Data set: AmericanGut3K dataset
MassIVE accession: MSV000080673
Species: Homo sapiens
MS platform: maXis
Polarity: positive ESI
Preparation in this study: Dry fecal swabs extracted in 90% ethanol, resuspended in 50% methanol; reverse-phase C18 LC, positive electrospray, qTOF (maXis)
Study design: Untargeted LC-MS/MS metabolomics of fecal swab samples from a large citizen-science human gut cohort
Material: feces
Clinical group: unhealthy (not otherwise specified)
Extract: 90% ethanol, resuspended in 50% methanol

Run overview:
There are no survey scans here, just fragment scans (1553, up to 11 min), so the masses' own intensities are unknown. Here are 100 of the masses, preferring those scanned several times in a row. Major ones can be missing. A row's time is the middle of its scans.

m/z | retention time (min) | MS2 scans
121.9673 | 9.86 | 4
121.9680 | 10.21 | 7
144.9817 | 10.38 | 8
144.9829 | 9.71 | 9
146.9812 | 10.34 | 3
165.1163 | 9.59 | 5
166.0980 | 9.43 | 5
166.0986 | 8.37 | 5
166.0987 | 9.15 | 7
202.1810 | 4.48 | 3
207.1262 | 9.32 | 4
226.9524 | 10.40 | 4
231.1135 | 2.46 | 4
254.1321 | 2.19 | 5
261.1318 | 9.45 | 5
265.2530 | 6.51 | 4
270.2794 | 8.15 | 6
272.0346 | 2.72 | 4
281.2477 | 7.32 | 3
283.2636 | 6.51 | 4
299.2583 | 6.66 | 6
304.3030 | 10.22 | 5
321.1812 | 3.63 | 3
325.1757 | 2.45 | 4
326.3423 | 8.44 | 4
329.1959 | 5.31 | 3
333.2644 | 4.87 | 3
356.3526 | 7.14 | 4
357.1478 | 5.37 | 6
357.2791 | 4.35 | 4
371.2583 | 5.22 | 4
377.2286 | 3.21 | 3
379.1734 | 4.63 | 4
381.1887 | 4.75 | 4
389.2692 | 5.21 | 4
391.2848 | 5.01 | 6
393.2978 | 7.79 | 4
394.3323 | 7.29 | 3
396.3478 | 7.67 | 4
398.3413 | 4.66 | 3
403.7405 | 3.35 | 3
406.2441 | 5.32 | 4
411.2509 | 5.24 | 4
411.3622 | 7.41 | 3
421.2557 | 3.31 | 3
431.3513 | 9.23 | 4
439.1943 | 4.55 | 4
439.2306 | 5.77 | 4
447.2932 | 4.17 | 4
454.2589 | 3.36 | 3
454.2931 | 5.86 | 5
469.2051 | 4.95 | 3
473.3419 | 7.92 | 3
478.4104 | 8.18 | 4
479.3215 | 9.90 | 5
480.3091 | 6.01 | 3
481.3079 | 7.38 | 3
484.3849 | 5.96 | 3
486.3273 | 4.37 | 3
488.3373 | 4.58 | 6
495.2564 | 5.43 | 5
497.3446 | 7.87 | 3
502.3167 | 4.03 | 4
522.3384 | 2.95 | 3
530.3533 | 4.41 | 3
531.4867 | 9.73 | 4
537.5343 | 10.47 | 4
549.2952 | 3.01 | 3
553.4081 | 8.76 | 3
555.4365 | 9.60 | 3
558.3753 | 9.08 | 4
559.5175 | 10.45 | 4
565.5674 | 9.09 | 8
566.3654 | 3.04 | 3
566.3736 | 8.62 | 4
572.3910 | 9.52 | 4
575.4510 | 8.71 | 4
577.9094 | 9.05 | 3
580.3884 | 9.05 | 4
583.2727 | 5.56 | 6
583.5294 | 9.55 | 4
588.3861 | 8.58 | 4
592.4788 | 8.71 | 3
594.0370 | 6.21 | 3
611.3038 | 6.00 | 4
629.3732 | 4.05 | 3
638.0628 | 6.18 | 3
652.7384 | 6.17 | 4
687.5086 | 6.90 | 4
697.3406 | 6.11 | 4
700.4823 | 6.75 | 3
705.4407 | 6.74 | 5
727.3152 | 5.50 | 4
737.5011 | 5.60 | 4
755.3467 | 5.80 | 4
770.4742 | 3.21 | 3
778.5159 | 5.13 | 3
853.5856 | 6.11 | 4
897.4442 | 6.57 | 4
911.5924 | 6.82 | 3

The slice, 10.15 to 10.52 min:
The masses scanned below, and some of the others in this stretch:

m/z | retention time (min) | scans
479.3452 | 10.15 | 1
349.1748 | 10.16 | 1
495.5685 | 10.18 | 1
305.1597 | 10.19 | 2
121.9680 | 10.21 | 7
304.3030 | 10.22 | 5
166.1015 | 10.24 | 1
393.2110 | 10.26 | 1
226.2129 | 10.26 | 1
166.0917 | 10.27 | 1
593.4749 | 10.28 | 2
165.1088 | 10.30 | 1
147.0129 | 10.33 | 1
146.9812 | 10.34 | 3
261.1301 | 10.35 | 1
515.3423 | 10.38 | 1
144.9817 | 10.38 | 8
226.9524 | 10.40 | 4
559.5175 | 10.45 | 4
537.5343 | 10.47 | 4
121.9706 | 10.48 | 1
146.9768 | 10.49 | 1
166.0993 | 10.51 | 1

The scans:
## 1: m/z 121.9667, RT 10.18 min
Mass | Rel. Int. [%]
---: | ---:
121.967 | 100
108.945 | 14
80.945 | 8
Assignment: Reads as inorganic or metal-containing ion. This scan alone may not settle the call. (p = 0.60)

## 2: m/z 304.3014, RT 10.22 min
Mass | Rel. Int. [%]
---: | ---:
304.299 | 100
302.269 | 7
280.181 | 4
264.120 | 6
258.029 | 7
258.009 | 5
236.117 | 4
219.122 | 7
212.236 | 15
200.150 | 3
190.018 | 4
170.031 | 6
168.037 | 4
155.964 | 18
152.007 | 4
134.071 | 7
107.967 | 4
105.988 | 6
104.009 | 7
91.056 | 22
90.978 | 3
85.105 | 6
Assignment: Composition C21H38N+; not identified further. This scan alone may not settle the call.

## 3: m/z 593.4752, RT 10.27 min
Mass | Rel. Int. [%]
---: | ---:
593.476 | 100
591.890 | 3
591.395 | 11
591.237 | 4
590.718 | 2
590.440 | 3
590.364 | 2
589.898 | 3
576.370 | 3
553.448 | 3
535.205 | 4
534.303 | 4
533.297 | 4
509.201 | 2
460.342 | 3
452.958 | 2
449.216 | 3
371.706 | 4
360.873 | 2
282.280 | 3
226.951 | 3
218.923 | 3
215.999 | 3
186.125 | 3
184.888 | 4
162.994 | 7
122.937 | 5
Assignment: Ion formula probably C36H65O6+. This scan alone may not settle the call.

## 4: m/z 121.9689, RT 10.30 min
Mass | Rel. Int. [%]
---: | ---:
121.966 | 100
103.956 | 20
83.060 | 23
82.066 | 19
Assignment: Reads as inorganic or metal-containing ion. This scan alone may not settle the call. (p = 0.65)

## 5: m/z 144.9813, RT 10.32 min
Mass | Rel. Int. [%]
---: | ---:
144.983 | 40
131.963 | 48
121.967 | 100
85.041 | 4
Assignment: Reads as inorganic or metal-containing ion. (p = 0.80)

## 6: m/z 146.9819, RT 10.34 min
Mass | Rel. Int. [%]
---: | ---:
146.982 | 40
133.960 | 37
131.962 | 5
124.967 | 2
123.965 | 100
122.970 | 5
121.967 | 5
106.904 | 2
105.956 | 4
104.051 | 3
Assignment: Reads as inorganic or metal-containing ion. (p = 0.80)

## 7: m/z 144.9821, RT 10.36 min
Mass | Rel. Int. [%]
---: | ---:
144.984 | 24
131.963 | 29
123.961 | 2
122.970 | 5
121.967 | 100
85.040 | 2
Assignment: Reads as inorganic or metal-containing ion. (p = 0.80)

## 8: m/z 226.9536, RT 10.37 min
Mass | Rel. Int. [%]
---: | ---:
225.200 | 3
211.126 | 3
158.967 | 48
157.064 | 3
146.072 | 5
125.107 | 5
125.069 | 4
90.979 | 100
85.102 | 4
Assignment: Reads as salt cluster ion. (p = 0.97)

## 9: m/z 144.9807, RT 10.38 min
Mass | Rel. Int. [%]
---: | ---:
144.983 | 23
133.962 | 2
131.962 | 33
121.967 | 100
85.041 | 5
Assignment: Reads as inorganic or metal-containing ion. (p = 0.80)

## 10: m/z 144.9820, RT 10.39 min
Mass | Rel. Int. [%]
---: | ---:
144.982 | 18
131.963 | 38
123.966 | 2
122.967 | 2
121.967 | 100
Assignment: Reads as inorganic or metal-containing ion. (p = 0.80)

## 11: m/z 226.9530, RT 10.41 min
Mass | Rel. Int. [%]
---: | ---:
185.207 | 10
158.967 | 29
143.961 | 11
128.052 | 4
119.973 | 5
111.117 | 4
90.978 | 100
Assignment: Reads as salt cluster ion. (p = 0.97)

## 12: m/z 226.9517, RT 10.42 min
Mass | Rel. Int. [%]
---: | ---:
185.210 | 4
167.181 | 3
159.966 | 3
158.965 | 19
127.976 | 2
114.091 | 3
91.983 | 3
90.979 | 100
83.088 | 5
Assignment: Reads as salt cluster ion. (p = 0.97)

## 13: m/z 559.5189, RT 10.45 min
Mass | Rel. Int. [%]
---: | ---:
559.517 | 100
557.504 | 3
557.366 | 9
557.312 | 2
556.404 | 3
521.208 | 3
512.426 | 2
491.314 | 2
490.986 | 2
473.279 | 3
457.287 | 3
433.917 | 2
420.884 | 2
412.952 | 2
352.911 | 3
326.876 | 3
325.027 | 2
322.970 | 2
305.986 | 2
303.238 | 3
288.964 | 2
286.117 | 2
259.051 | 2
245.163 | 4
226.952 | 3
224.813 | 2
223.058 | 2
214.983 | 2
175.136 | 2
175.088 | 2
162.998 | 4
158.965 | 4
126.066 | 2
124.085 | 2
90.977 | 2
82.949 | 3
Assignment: Ion formula probably C34H68N2NaO2+. This ion alone may not settle the call.

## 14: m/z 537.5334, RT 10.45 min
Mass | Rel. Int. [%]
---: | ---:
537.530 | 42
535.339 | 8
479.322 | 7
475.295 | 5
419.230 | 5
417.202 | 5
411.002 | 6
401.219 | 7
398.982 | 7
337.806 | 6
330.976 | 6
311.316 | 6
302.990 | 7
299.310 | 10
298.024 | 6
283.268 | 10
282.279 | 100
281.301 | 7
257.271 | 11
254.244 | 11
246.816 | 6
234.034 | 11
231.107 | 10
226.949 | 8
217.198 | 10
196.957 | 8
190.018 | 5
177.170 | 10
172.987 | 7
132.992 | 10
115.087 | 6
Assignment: [M+H]+ of C34H68N2O2; a weak lead is N-[2-(hexadecanoylamino)ethyl]hexadecanamide, CCCCCCCCCCCCCCCC(=O)NCCNC(=O)CCCCCCCCCCCCCCC or something close to it. (p = 0.53). Likely class: Fatty Acyls. This scan alone may not settle the call.
Fragment ions: m/z 282.279 C18H36NO+ | m/z 537.530 precursor

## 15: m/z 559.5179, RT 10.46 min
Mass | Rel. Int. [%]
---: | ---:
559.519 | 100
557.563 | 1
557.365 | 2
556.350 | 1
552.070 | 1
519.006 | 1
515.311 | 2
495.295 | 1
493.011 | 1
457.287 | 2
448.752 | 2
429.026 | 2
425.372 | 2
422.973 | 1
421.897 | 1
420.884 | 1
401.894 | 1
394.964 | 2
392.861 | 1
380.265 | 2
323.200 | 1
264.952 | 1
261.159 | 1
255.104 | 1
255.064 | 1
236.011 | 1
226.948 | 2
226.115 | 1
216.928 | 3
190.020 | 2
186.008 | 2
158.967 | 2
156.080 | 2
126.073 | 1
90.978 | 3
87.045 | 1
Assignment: Comes out with scan 14, and together they fit one molecule, C34H68N2O2, as [M+H]+ there and [M+Na]+ here. The ion is then C34H68N2NaO2+.

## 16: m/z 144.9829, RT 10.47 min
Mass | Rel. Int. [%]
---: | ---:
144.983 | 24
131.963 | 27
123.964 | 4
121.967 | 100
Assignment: Reads as inorganic or metal-containing ion. (p = 0.80)

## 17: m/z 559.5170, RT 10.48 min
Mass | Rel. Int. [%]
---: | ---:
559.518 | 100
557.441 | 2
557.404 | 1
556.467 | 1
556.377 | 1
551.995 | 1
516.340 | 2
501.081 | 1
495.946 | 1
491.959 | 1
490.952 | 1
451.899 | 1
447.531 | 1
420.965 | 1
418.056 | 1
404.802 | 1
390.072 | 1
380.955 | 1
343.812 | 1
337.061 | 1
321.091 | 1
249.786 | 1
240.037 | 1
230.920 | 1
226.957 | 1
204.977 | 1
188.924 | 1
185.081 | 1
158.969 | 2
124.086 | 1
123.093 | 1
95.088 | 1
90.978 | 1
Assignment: Appears at about the same time as scan 14, and together they fit one molecule, C34H68N2O2, as [M+H]+ there and [M+Na]+ here. That would make the ion C34H68N2NaO2+.

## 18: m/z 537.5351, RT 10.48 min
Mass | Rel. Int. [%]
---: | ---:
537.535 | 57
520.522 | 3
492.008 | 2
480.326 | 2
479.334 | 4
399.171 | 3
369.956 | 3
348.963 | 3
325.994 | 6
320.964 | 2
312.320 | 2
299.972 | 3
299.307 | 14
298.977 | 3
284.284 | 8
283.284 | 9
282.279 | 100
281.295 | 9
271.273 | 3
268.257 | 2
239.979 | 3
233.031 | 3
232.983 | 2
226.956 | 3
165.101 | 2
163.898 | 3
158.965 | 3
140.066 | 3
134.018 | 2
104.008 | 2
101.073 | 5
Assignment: [M+H]+ of C34H68N2O2; a weak lead is N-[2-(hexadecanoylamino)ethyl]hexadecanamide, CCCCCCCCCCCCCCCC(=O)NCCNC(=O)CCCCCCCCCCCCCCC or something close to it. (p = 0.67).
Fragment ions: m/z 281.295 C18H37N2+ | m/z 282.279 C18H36NO+ | m/z 537.535 precursor

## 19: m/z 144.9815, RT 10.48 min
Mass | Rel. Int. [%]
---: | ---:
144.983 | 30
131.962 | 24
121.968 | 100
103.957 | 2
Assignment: Reads as inorganic or metal-containing ion. (p = 0.80)

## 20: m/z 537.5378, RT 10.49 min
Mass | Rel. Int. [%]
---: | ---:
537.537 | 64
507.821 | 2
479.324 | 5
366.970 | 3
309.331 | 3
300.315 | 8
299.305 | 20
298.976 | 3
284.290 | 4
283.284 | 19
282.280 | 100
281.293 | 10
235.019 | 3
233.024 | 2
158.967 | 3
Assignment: Composition C34H69N2O2+; not identified further. This scan alone may not settle the call.

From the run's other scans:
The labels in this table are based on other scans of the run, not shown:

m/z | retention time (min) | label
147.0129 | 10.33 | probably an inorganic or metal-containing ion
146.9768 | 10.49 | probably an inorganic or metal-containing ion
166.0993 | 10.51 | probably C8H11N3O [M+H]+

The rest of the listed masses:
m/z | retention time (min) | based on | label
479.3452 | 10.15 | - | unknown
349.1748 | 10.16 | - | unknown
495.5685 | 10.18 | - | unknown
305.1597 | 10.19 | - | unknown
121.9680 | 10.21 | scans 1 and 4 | probably an inorganic or metal-containing ion
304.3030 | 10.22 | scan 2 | probably C21H38N+
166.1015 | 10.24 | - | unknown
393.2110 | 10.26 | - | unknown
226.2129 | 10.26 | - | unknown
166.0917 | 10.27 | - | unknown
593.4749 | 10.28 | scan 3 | tentatively C36H65O6+
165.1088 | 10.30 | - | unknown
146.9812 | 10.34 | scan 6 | probably an inorganic or metal-containing ion
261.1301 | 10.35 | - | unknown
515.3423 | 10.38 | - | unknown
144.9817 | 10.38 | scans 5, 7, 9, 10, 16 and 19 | probably an inorganic or metal-containing ion
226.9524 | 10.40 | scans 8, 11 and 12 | probably a salt cluster ion
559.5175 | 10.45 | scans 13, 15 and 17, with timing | probably [M+Na]+ of the molecule that gives 537.5343 (tentatively N-[2-(hexadecanoylamino)ethyl]hexadecanamide or an isomer), usually a lab contaminant
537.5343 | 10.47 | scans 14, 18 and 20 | tentatively N-[2-(hexadecanoylamino)ethyl]hexadecanamide or an isomer, C34H68N2O2 [M+H]+, usually a lab contaminant
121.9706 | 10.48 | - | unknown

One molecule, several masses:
- At 10.47 min, 2 masses probably come from one molecule, tentatively N-[2-(hexadecanoylamino)ethyl]hexadecanamide or an isomer (C34H68N2O2), usually a lab contaminant: 537.5343 [M+H]+ and 559.5175 [M+Na]+.